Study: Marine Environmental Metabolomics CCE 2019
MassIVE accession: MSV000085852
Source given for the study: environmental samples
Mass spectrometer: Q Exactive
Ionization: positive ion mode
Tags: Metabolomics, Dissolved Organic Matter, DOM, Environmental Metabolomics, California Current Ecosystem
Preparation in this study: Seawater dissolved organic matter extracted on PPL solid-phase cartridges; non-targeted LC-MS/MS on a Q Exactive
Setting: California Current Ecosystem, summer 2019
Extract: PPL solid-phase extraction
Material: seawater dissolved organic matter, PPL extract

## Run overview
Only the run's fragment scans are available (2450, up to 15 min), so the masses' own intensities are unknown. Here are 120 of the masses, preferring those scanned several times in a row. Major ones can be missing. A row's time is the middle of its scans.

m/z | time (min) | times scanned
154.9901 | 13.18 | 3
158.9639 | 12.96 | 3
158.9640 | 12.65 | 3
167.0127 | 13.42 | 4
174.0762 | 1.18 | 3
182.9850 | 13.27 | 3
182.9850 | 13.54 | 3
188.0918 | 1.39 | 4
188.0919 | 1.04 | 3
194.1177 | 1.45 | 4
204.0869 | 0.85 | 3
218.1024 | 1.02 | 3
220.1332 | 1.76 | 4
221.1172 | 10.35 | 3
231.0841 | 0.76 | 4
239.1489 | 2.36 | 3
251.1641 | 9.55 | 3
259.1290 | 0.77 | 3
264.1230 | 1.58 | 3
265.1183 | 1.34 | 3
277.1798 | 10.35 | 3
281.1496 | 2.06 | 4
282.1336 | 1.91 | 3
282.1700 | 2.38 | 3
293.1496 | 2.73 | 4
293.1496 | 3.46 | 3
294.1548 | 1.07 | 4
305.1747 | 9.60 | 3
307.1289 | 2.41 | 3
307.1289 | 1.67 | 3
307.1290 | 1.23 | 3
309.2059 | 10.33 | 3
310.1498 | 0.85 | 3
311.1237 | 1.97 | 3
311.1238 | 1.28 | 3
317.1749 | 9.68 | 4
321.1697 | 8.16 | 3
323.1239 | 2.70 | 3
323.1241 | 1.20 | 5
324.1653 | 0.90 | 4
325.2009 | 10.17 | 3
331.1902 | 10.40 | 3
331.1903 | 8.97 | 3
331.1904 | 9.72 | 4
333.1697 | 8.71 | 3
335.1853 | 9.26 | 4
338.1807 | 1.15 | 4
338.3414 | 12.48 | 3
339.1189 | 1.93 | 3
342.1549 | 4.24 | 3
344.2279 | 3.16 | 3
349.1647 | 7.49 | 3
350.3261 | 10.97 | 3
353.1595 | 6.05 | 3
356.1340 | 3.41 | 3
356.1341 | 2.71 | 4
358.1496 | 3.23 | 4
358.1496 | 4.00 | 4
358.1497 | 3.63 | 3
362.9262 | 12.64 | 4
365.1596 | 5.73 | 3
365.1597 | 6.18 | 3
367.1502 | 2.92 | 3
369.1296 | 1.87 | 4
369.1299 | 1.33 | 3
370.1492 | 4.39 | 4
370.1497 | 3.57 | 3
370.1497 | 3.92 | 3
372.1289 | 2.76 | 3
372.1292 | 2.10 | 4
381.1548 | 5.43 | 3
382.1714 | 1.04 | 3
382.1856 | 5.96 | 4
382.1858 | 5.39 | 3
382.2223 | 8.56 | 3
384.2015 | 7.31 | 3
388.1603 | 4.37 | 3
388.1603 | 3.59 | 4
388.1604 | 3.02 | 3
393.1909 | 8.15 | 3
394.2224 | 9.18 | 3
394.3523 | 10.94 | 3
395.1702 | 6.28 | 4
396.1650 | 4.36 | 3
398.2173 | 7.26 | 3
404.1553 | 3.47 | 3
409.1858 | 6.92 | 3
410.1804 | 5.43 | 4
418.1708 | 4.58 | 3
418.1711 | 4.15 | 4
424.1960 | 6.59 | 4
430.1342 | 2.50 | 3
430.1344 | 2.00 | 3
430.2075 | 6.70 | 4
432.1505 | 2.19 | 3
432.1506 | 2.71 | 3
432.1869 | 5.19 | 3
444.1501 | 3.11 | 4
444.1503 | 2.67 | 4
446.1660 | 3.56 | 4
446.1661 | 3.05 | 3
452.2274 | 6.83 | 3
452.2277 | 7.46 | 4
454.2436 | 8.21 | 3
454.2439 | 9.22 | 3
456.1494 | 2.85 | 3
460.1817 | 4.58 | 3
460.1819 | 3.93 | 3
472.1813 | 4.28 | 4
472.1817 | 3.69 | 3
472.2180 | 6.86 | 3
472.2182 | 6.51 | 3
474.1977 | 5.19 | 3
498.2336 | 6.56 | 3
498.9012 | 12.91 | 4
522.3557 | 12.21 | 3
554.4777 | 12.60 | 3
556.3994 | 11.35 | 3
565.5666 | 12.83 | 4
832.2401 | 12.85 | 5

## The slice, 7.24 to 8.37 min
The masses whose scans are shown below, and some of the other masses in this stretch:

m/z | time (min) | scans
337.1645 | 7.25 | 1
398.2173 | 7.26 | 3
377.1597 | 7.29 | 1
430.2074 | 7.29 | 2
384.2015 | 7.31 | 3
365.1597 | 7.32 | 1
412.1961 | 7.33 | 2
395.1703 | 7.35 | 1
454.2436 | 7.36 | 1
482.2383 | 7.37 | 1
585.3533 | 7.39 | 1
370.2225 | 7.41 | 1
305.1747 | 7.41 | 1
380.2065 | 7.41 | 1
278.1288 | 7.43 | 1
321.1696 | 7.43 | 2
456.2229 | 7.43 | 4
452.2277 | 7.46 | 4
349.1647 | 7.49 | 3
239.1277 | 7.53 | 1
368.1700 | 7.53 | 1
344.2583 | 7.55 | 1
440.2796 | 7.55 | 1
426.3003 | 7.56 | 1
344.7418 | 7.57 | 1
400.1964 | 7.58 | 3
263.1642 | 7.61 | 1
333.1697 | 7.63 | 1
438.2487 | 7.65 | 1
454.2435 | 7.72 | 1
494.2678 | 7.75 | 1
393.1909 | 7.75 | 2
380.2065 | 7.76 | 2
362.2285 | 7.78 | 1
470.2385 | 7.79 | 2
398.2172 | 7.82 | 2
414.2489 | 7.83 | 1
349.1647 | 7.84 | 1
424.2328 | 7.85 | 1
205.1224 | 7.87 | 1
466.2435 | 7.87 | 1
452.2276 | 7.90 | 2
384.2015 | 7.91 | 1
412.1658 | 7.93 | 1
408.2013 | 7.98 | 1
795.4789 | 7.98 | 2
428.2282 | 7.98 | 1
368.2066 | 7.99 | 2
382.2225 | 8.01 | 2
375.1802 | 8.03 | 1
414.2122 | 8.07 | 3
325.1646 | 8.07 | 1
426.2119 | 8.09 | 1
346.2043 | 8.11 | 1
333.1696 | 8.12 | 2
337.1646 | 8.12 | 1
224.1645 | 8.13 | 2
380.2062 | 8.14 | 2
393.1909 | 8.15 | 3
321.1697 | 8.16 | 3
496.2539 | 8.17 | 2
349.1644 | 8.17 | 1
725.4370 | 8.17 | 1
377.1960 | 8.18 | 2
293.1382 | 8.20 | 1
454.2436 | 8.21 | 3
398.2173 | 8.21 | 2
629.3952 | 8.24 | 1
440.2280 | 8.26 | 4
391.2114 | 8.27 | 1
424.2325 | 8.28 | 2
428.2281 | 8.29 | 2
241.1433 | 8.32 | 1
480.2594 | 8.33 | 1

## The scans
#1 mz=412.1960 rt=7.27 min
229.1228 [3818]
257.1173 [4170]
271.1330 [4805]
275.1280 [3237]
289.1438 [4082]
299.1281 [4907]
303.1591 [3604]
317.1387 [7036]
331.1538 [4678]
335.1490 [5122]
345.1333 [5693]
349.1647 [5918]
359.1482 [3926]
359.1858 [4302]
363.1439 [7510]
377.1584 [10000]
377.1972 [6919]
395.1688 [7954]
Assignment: Ion C20H30NO8+, likely [M+NH4]+ of C20H26O8; structure open. Confidence 0.98.
Peak assignments: 229.1228 = C15H17O2+ loss of C5H13NO6; 271.1330 = C17H19O3+; 275.1280 = C16H19O4+ loss of C4H11NO4; 289.1438 = C17H21O4+ loss of C3H9NO4; 299.1281 = C18H19O4+; 303.1591 = C18H23O4+ loss of C2H7NO4; 317.1387 = C18H21O5+; 335.1490 = C18H23O6+ loss of C2H7NO2; 345.1333 = C19H21O6+; 349.1647 = C19H25O6+ loss of CH5NO2; 363.1439 = C19H23O7+

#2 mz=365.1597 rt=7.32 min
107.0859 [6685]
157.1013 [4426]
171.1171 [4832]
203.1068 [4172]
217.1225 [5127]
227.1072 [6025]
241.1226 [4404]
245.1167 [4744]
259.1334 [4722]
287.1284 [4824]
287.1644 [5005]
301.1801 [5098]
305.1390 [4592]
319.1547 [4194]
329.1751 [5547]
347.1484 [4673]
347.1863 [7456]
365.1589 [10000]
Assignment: Ion C19H25O7+, likely [M+H]+ of C19H24O7; structure open. Confidence 0.84.
Peak assignments: 107.0859 = C8H11+; 157.1013 = C12H13+; 171.1171 = C13H15+ loss of C6H10O7; 203.1068 = C13H15O2+ loss of C6H10O5; 217.1225 = C14H17O2+ loss of C5H8O5; 227.1072 = C15H15O2+ loss of C4H10O5; 241.1226 = C16H17O2+ loss of C3H8O5; 259.1334 = C16H19O3+ loss of C3H6O4; 287.1284 = C17H19O4+ loss of C2H6O3; 287.1644 = C18H23O3+ loss of CH2O4; 305.1390 = C17H21O5+ loss of C2H4O2; 319.1547 = C18H23O5+ loss of CH2O2; 365.1589 = precursor

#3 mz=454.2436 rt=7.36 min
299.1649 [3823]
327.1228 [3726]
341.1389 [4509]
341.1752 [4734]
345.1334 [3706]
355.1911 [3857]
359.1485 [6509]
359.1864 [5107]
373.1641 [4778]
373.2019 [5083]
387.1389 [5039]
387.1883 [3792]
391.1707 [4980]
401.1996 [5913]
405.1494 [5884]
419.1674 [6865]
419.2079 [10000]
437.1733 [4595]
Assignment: Ion C23H36NO8+, likely [M+NH4]+ of C23H32O8; structure open.

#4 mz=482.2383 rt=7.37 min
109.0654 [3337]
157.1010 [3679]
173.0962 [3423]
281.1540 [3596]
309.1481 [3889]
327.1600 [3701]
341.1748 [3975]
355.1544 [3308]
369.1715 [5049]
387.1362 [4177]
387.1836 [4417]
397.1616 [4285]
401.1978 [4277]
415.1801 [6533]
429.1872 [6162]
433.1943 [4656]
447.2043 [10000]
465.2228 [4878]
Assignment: The ion is C24H36NO9+. This scan alone may not settle the call. Confidence 0.98.
Peak assignments: 109.0654 = C7H9O+; 157.1010 = C12H13+; 341.1748 = C21H25O4+; 355.1544 = C21H23O5+; 369.1715 = C22H25O5+; 401.1978 = C23H29O6+; 447.2043 = C24H31O8+ loss of H2O + NH3

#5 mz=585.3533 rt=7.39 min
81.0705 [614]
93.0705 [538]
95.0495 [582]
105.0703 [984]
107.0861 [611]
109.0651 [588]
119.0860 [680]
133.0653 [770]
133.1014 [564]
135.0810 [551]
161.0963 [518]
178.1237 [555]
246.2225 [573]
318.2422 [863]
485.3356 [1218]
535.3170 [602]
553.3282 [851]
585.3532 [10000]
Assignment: Ion formula probably C33H49N2O7+. Confidence 0.71.
Peak assignments: 81.0705 = C6H9+; 93.0705 = C7H9+; 95.0495 = C6H7O+; 105.0703 = C8H9+; 107.0861 = C8H11+; 109.0651 = C7H9O+; 119.0860 = C9H11+; 133.0653 = C9H9O+; 133.1014 = C10H13+; 135.0810 = C9H11O+; 161.0963 = C11H13O+; 178.1237 = C11H16NO+; 246.2225 = C17H28N+; 535.3170 = C32H43N2O5+; 553.3282 = C32H45N2O6+ loss of CH4O; 585.3532 = precursor

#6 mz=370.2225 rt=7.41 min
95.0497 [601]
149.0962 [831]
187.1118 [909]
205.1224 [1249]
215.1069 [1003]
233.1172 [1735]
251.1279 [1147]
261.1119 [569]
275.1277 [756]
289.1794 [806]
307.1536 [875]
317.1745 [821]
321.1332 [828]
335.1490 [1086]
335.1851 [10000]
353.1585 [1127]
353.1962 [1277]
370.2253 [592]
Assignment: Ion C19H32NO6+, likely [M+NH4]+ of C19H28O6; structure open.

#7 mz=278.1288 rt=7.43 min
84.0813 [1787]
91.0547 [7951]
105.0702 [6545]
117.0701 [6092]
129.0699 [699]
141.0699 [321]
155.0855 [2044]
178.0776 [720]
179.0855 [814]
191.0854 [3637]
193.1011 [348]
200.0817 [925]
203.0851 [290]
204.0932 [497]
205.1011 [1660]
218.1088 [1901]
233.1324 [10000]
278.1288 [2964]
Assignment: The ion is C17H16N3O+. This scan alone may not settle the call. Confidence 0.96.
Peak assignments: 84.0813 = C5H10N+ loss of C12H6N2O; 91.0547 = C7H7+ loss of C10H9N3O; 105.0702 = C8H9+ loss of C9H7N3O; 117.0701 = C9H9+ loss of C8H7N3O; 129.0699 = C10H9+ loss of C7H7N3O; 155.0855 = C12H11+ loss of C5H5N3O; 179.0855 = C14H11+ loss of C3H5N3O; 191.0854 = C15H11+ loss of C2H5N3O; 200.0817 = C11H10N3O+ loss of C6H6; 205.1011 = C16H13+ loss of CH3N3O; 278.1288 = precursor

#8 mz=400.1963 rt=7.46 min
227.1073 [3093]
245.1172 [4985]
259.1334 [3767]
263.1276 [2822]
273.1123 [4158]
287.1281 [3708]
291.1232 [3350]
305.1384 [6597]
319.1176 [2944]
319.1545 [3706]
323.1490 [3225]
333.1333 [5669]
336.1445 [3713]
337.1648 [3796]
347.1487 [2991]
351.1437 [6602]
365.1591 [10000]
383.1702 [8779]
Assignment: The ion is C19H30NO8+. Confidence 1.00.
Peak assignments: 259.1334 = C16H19O3+; 273.1123 = C16H17O4+; 287.1281 = C17H19O4+; 291.1232 = C16H19O5+; 305.1384 = C17H21O5+; 319.1176 = C17H19O6+; 319.1545 = C18H23O5+; 323.1490 = C17H23O6+ loss of C2H7NO2; 333.1333 = C18H21O6+; 336.1445 = C17H22NO6+; 337.1648 = C18H25O6+ loss of CH5NO2; 351.1437 = C18H23O7+; 383.1702 = C19H27O8+ loss of NH3

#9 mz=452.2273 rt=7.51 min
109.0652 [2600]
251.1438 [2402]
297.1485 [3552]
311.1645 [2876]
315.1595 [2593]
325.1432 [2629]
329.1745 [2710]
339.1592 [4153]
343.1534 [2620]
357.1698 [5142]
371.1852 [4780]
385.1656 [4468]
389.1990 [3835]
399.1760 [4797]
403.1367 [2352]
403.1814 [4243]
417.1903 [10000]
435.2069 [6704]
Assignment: Ion C23H34NO8+, likely [M+NH4]+ of C23H30O8; structure open.

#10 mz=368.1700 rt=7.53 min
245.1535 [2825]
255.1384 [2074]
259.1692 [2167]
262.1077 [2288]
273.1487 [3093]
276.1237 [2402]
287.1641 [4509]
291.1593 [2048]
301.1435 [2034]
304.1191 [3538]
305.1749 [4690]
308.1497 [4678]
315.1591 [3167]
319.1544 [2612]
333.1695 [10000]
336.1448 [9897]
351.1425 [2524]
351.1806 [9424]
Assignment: Ion C18H26NO7+, likely [M+H]+ of C18H25NO7; structure open. Confidence 0.83.
Peak assignments: 255.1384 = C17H19O2+; 259.1692 = C17H23O2+ loss of CH3NO5; 262.1077 = C14H16NO4+ loss of C4H10O3; 273.1487 = C17H21O3+ loss of CH5NO4; 276.1237 = C15H18NO4+ loss of C3H8O3; 291.1593 = C17H23O4+ loss of CH3NO3; 304.1191 = C16H18NO5+; 308.1497 = C16H22NO5+ loss of C2H4O2; 336.1448 = C17H22NO6+ loss of CH4O

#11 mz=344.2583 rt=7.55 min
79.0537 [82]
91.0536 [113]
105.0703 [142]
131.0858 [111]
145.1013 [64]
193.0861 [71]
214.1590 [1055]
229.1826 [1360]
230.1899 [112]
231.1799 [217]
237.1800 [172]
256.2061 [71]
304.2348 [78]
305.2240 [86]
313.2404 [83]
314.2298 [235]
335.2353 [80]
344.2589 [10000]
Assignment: Ion C22H34NO2+, likely [M+H]+ of C22H33NO2; structure open. Confidence 0.84.
Peak assignments: 79.0537 = C6H7+; 91.0536 = C7H7+; 105.0703 = C8H9+; 131.0858 = C10H11+; 214.1590 = C15H20N+ loss of C7H14O2; 229.1826 = C16H23N+•; 256.2061 = C18H26N+ loss of C4H8O2; 344.2589 = precursor

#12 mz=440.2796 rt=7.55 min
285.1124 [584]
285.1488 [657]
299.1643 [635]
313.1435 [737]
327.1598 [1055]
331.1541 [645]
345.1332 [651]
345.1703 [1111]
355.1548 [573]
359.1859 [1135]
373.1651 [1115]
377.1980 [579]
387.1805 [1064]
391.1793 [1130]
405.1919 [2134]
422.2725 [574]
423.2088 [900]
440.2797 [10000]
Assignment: Unassigned.

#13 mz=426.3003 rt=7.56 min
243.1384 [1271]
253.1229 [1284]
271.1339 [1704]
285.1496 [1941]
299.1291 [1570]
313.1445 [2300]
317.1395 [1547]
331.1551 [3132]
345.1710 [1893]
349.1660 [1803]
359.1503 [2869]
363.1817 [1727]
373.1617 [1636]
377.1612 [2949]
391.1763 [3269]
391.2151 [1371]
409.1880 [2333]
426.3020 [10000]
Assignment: Ion formula probably C27H40NO3+. This scan alone may not settle the call. Some main peaks are unassigned, so the spectrum may be mixed.

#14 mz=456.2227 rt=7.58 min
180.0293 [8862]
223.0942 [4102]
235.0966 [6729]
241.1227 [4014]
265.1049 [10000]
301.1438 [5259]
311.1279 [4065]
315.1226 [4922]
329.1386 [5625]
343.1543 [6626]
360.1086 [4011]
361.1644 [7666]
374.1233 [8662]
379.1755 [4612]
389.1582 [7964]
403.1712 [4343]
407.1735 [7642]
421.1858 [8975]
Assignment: The ion is C22H34NO9+. Confidence 0.99.
Peak assignments: 180.0293 = C8H6NO4+; 235.0966 = C13H15O4+; 241.1227 = C16H17O2+; 311.1279 = C19H19O4+; 329.1386 = C19H21O5+; 343.1543 = C20H23O5+; 361.1644 = C20H25O6+; 379.1755 = C20H27O7+ loss of C2H7NO2; 421.1858 = C22H29O8+ loss of H2O + NH3

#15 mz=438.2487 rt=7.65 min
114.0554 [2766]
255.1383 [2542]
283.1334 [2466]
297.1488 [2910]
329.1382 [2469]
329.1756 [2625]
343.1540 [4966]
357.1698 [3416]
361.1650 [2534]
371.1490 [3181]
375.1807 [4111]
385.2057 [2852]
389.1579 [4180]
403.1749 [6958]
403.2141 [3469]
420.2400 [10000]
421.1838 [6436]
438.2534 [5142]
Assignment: Losses from the precursor: H2O to 420.2400, H2O + NH3 to 403.2141. Small ions: 114.0554 C5H8NO2+.

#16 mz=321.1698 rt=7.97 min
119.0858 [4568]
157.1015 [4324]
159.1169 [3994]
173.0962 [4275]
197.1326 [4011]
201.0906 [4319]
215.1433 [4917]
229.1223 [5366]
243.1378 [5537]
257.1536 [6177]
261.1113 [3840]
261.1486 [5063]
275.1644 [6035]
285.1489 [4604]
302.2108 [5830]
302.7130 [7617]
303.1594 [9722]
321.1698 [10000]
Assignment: Ion C18H25O5+, likely [M+H]+ of C18H24O5; structure open. Confidence 0.87.
Peak assignments: 119.0858 = C9H11+; 157.1015 = C12H13+ loss of C6H12O5; 159.1169 = C12H15+ loss of C6H10O5; 197.1326 = C15H17+ loss of C3H8O5; 215.1433 = C15H19O+ loss of C3H6O4; 229.1223 = C15H17O2+ loss of C3H8O3; 257.1536 = C17H21O2+ loss of CH2O2 + H2O; 261.1486 = C16H21O3+ loss of C2H4O2; 275.1644 = C17H23O3+ loss of CH2O2; 285.1489 = C18H21O3+ loss of 2 H2O; 303.1594 = C18H23O4+ loss of H2O; 321.1698 = precursor

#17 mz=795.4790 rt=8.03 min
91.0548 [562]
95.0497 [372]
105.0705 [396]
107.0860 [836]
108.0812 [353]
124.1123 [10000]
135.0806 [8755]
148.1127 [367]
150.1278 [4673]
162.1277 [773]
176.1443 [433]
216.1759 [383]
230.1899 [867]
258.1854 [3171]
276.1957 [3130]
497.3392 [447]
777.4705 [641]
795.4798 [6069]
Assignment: Small ions: 162.1277 C11H16N+, 150.1278 C10H16N+, 124.1123 C8H14N+, 107.0860 C8H11+, 91.0548 C7H7+.

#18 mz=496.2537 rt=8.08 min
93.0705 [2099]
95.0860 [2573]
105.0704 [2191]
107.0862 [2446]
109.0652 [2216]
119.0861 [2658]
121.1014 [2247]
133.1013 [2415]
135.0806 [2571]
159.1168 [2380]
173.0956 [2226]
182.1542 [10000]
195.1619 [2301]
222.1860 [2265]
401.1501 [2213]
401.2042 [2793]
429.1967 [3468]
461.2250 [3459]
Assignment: Ion formula probably C25H38NO9+. Confidence 0.58.
Peak assignments: 93.0705 = C7H9+; 95.0860 = C7H11+; 105.0704 = C8H9+; 107.0862 = C8H11+; 109.0652 = C7H9O+; 119.0861 = C9H11+; 121.1014 = C9H13+; 133.1013 = C10H13+; 135.0806 = C9H11O+; 159.1168 = C12H15+; 182.1542 = C11H20NO+; 222.1860 = C14H24NO+

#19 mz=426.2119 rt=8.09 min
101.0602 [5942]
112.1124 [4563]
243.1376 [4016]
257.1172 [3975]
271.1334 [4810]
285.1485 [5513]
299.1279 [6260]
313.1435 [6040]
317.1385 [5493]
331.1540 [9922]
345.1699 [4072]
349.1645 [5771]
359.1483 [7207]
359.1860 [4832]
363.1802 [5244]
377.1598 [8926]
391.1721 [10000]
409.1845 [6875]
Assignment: The ion is C21H32NO8+. Confidence 1.00.
Peak assignments: 101.0602 = C5H9O2+; 285.1485 = C18H21O3+; 299.1279 = C18H19O4+; 313.1435 = C19H21O4+; 317.1385 = C18H21O5+; 331.1540 = C19H23O5+; 345.1699 = C20H25O5+; 349.1645 = C19H25O6+ loss of C2H7NO2; 363.1802 = C20H27O6+ loss of CH5NO2; 377.1598 = C20H25O7+

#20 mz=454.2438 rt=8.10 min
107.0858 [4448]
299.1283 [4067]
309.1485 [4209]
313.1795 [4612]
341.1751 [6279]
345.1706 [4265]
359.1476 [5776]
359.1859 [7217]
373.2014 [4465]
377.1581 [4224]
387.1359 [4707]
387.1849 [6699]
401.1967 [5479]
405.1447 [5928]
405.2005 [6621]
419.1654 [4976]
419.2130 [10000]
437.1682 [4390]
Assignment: Ion C23H36NO8+, likely [M+NH4]+ of C23H32O8; structure open.

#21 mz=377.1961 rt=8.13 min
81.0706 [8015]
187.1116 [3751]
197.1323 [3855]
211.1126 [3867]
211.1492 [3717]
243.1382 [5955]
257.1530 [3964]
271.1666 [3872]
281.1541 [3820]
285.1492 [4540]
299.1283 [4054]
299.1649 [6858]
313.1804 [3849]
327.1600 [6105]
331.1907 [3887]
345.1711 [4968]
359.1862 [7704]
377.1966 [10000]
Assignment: Ion C21H29O6+, likely [M+H]+ of C21H28O6; structure open. Confidence 0.86.
Peak assignments: 81.0706 = C6H9+; 187.1116 = C13H15O+ loss of C8H14O5; 197.1323 = C15H17+ loss of C6H12O6; 211.1126 = C15H15O+ loss of C6H14O5; 211.1492 = C16H19+ loss of C5H10O6; 243.1382 = C16H19O2+ loss of C5H10O4; 281.1541 = C19H21O2+; 285.1492 = C18H21O3+ loss of C3H8O3; 299.1283 = C18H19O4+; 299.1649 = C19H23O3+ loss of C2H6O3; 313.1804 = C20H25O3+ loss of CH2O2 + H2O; 327.1600 = C20H23O4+; 331.1907 = C20H27O4+ loss of CH2O2; 345.1711 = C20H25O5+ loss of CH4O; 359.1862 = C21H27O5+ loss of H2O; 377.1966 = precursor

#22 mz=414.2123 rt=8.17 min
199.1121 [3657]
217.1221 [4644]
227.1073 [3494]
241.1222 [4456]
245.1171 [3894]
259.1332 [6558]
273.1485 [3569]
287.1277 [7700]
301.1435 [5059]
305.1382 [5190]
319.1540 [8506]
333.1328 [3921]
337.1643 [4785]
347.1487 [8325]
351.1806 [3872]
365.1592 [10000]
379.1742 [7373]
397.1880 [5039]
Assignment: Ion C20H32NO8+, likely [M+NH4]+ of C20H28O8; structure open. Confidence 0.98.
Peak assignments: 199.1121 = C14H15O+; 217.1221 = C14H17O2+ loss of C6H15NO6; 227.1073 = C15H15O2+; 273.1485 = C17H21O3+; 287.1277 = C17H19O4+; 301.1435 = C18H21O4+; 305.1382 = C17H21O5+; 319.1540 = C18H23O5+; 351.1806 = C19H27O6+ loss of CH5NO2; 397.1880 = C20H29O8+ loss of NH3

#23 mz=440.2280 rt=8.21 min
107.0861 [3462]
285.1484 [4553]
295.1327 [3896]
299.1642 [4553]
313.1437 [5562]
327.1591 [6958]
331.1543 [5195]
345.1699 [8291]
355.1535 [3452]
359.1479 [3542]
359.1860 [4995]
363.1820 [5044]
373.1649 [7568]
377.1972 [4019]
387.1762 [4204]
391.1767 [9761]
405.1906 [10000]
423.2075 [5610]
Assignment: Ion C22H34NO8+, likely [M+NH4]+ of C22H30O8; structure open. Confidence 0.96.
Peak assignments: 107.0861 = C8H11+; 299.1642 = C19H23O3+; 313.1437 = C19H21O4+; 327.1591 = C20H23O4+; 331.1543 = C19H23O5+; 345.1699 = C20H25O5+; 359.1860 = C21H27O5+; 363.1820 = C20H27O6+ loss of C2H7NO2; 373.1649 = C21H25O6+; 377.1972 = C21H29O6+ loss of CH5NO2; 391.1767 = C21H27O7+

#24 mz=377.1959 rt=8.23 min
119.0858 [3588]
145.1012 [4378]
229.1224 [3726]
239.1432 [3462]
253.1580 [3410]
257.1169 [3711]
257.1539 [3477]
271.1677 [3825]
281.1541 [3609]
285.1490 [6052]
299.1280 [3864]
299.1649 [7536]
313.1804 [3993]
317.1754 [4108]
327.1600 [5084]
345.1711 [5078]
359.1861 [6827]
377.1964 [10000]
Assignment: Ion C21H29O6+, likely [M+H]+ of C21H28O6; structure open. Confidence 0.86. Likely class: Prenol lipids.
Peak assignments: 119.0858 = C9H11+; 229.1224 = C15H17O2+ loss of C6H12O4; 239.1432 = C17H19O+ loss of C4H10O5; 257.1539 = C17H21O2+ loss of C4H8O4; 281.1541 = C19H21O2+; 285.1490 = C18H21O3+ loss of C3H8O3; 299.1280 = C18H19O4+; 299.1649 = C19H23O3+ loss of C2H6O3; 313.1804 = C20H25O3+ loss of CH2O2 + H2O; 317.1754 = C19H25O4+ loss of C2H4O2; 327.1600 = C20H23O4+; 345.1711 = C20H25O5+ loss of CH4O; 359.1861 = C21H27O5+ loss of H2O; 377.1964 = precursor

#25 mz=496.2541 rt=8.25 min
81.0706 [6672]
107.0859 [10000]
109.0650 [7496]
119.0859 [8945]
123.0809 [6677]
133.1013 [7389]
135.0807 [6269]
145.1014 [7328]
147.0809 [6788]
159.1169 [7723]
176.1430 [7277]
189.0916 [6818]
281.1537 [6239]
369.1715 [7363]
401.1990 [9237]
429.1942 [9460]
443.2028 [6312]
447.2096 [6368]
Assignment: Ion formula probably C25H38NO9+. Confidence 0.71.
Peak assignments: 81.0706 = C6H9+; 107.0859 = C8H11+; 109.0650 = C7H9O+; 119.0859 = C9H11+; 123.0809 = C8H11O+; 133.1013 = C10H13+; 135.0807 = C9H11O+; 147.0809 = C10H11O+; 159.1169 = C12H15+; 189.0916 = C12H13O2+; 369.1715 = C22H25O5+

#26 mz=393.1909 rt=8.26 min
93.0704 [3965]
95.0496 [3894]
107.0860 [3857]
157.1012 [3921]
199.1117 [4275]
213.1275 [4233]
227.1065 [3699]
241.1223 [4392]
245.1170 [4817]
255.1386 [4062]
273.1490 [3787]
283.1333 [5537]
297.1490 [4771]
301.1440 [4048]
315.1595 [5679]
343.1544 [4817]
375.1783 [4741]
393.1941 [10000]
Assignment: Ion C21H29O7+, likely [M+H]+ of C21H28O7; structure open. Confidence 0.83.
Peak assignments: 93.0704 = C7H9+; 95.0496 = C6H7O+; 107.0860 = C8H11+; 157.1012 = C12H13+; 199.1117 = C14H15O+ loss of C7H14O6; 213.1275 = C15H17O+ loss of C6H12O6; 227.1065 = C15H15O2+ loss of C6H14O5; 241.1223 = C16H17O2+ loss of C5H12O5; 255.1386 = C17H19O2+ loss of C4H10O5; 273.1490 = C17H21O3+ loss of C4H8O4; 283.1333 = C18H19O3+; 297.1490 = C19H21O3+; 301.1440 = C18H21O4+ loss of C3H8O3; 315.1595 = C19H23O4+ loss of C2H6O3; 343.1544 = C20H23O5+; 393.1941 = precursor

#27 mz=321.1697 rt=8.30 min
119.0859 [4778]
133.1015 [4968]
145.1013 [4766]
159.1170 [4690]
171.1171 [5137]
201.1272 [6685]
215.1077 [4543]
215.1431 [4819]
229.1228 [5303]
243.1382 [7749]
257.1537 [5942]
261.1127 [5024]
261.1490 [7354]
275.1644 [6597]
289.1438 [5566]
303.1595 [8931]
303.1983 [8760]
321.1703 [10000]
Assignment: Ion C18H25O5+, likely [M+H]+ of C18H24O5; structure open. Confidence 0.87.
Peak assignments: 119.0859 = C9H11+; 133.1015 = C10H13+ loss of C8H12O5; 159.1170 = C12H15+ loss of C6H10O5; 171.1171 = C13H15+ loss of C5H10O5; 201.1272 = C14H17O+ loss of C4H8O4; 215.1077 = C14H15O2+ loss of C4H10O3; 215.1431 = C15H19O+ loss of C3H6O4; 229.1228 = C15H17O2+ loss of C3H8O3; 243.1382 = C16H19O2+ loss of C2H6O3; 257.1537 = C17H21O2+ loss of CH2O2 + H2O; 261.1127 = C15H17O4+ loss of C3H8O; 261.1490 = C16H21O3+ loss of C2H4O2; 275.1644 = C17H23O3+ loss of CH2O2; 289.1438 = C17H21O4+ loss of CH4O; 303.1595 = C18H23O4+ loss of H2O; 321.1703 = precursor

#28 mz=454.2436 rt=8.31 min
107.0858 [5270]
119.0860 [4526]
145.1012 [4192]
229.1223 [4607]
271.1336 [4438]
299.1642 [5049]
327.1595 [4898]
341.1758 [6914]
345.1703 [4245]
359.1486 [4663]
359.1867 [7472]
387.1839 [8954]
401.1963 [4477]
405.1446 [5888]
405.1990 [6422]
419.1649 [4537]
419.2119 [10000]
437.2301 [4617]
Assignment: The ion is C23H36NO8+. Confidence 1.00. Likely class: Prenol lipids.
Peak assignments: 107.0858 = C8H11+; 119.0860 = C9H11+; 229.1223 = C15H17O2+; 327.1595 = C20H23O4+; 341.1758 = C21H25O4+; 345.1703 = C20H25O5+; 359.1867 = C21H27O5+; 401.1963 = C23H29O6+ loss of 2 H2O + NH3

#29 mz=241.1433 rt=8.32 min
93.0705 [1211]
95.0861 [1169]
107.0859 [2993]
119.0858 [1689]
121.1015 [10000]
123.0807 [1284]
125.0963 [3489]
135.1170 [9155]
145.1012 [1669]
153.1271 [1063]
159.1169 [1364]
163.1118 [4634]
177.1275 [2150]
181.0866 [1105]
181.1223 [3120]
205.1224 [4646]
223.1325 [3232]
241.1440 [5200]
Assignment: Level 3: related to the [M+H]+ ion of 3-Butylidene-6,7-dihydroxy-4,5,6,7-tetrahydro-2-benzofuran-1(3H)-one, CCC=Cc1oc(O)c2c1CCC(O)C2O, with +CH4 (+16.0313 Da). That gives C13H20O4 ([M+H]+). The scaffold is a hypothesis.
Peak assignments: 93.0705 = C7H9+ loss of C6H12O4; 95.0861 = C7H11+ loss of C6H10O4; 107.0859 = C8H11+ loss of C5H10O4; 119.0858 = C9H11+ loss of C4H10O4; 121.1015 = C9H13+ loss of C4H8O4; 123.0807 = C8H11O+ loss of C5H10O3; 125.0963 = C8H13O+ loss of C5H8O3; 135.1170 = C10H15+ loss of C3H6O4; 153.1271 = C10H17O+ loss of C3H4O3; 159.1169 = C12H15+; 163.1118 = C11H15O+ loss of C2H6O3; 177.1275 = C12H17O+ loss of CH2O2 + H2O; 181.0866 = C10H13O3+ loss of C3H8O; 181.1223 = C11H17O2+ loss of C2H4O2; 205.1224 = C13H17O2+ loss of 2 H2O; 241.1440 = precursor

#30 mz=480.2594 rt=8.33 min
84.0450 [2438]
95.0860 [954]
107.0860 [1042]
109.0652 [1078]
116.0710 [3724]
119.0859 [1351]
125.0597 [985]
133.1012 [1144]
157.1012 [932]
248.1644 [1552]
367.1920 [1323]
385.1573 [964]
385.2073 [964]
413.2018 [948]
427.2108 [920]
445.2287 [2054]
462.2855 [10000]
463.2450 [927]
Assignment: The ion is C25H38NO8+. Confidence 0.98.
Peak assignments: 95.0860 = C7H11+; 107.0860 = C8H11+; 109.0652 = C7H9O+; 119.0859 = C9H11+; 125.0597 = C7H9O2+; 133.1012 = C10H13+; 157.1012 = C12H13+; 248.1644 = C15H22NO2+; 367.1920 = C23H27O4+

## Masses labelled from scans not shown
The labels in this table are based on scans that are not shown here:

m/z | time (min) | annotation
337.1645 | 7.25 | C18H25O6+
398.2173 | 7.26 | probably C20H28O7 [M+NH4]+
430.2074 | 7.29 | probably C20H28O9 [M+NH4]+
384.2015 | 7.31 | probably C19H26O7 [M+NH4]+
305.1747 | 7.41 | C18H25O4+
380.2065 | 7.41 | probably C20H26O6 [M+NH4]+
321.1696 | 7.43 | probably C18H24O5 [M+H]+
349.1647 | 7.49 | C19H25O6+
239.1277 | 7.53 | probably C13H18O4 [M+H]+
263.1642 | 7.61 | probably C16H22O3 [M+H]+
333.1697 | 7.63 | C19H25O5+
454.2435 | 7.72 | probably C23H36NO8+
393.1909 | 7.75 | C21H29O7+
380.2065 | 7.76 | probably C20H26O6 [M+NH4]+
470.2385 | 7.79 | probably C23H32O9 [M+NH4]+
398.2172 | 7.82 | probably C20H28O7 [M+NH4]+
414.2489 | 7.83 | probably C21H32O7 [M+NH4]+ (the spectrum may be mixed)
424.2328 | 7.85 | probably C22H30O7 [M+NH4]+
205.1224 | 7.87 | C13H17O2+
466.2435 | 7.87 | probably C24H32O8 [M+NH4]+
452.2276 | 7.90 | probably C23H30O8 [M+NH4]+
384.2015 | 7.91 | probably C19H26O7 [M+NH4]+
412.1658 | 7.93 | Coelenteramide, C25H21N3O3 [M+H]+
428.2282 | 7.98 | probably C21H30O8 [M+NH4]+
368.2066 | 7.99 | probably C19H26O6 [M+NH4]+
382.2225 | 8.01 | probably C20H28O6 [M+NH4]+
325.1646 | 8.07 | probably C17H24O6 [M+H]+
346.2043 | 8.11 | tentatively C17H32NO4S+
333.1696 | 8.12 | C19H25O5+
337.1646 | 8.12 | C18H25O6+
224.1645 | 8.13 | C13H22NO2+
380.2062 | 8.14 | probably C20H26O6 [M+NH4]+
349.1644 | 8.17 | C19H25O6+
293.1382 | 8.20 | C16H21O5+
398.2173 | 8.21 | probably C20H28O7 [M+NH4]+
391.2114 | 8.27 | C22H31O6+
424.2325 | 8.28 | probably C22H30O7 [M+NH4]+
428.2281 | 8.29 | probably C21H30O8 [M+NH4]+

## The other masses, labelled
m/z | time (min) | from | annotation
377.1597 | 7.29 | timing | probably [M+H-2H2O]+ of the molecule that gives 430.2074 (C20H28O9)
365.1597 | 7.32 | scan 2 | probably C19H24O7 [M+H]+
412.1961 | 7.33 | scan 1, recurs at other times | probably C20H26O8 [M+NH4]+ (perhaps background, or a peak's tail)
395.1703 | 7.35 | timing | probably [M+H-H2O]+ of the molecule that gives 430.2074 (C20H28O9)
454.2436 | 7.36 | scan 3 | probably C23H32O8 [M+NH4]+
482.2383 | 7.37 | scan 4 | probably C24H36NO9+
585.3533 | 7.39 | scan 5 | tentatively C33H49N2O7+
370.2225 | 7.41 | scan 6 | probably C19H28O6 [M+NH4]+
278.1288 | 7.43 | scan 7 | probably C17H16N3O+
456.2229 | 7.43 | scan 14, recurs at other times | C22H34NO9+ (perhaps background, or a peak's tail)
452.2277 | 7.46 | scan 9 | probably C23H30O8 [M+NH4]+
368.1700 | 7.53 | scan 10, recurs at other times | probably C18H25NO7 [M+H]+ (perhaps background, or a peak's tail)
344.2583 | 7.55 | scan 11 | probably C22H33NO2 [M+H]+
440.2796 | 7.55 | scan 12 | unknown
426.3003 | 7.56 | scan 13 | tentatively C27H40NO3+ (the spectrum may be mixed)
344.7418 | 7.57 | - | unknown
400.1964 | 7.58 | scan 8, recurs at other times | C19H30NO8+ (perhaps background, or a peak's tail)
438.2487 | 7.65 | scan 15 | unknown
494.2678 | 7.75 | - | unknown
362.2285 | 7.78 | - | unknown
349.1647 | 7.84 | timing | probably [M+H-H2O]+ of the molecule that gives 384.2015 (C19H26O7)
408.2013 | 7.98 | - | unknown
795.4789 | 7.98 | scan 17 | unknown
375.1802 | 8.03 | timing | probably [M+H-2H2O]+ of the molecule that gives 428.2282 (C21H30O8)
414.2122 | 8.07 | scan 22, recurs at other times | probably C20H28O8 [M+NH4]+ (perhaps background, or a peak's tail)
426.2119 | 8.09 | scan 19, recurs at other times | C21H32NO8+ (perhaps background, or a peak's tail)
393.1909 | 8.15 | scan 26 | probably C21H28O7 [M+H]+
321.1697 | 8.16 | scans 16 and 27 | probably C18H24O5 [M+H]+
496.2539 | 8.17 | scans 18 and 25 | tentatively C25H38NO9+
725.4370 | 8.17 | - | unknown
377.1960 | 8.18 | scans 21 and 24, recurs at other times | probably C21H28O6 [M+H]+ (perhaps background, or a peak's tail)
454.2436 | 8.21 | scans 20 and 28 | probably C23H32O8 [M+NH4]+
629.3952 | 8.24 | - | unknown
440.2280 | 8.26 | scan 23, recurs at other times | probably C22H30O8 [M+NH4]+ (perhaps background, or a peak's tail)
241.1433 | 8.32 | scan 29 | probably C13H20O4 [M+H]+
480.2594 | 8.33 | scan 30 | C25H38NO8+

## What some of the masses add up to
- At 7.29 min, 3 masses probably come from one molecule, C20H28O9: 430.2074 [M+NH4]+, 395.1703 [M+H-H2O]+ and 377.1597 [M+H-2H2O]+.
- At 7.91 min, 2 masses probably come from one molecule, C19H26O7: 384.2015 [M+NH4]+ and 349.1647 [M+H-H2O]+.
- At 7.98 min, 2 masses probably come from one molecule, C21H30O8: 428.2282 [M+NH4]+ and 375.1802 [M+H-2H2O]+.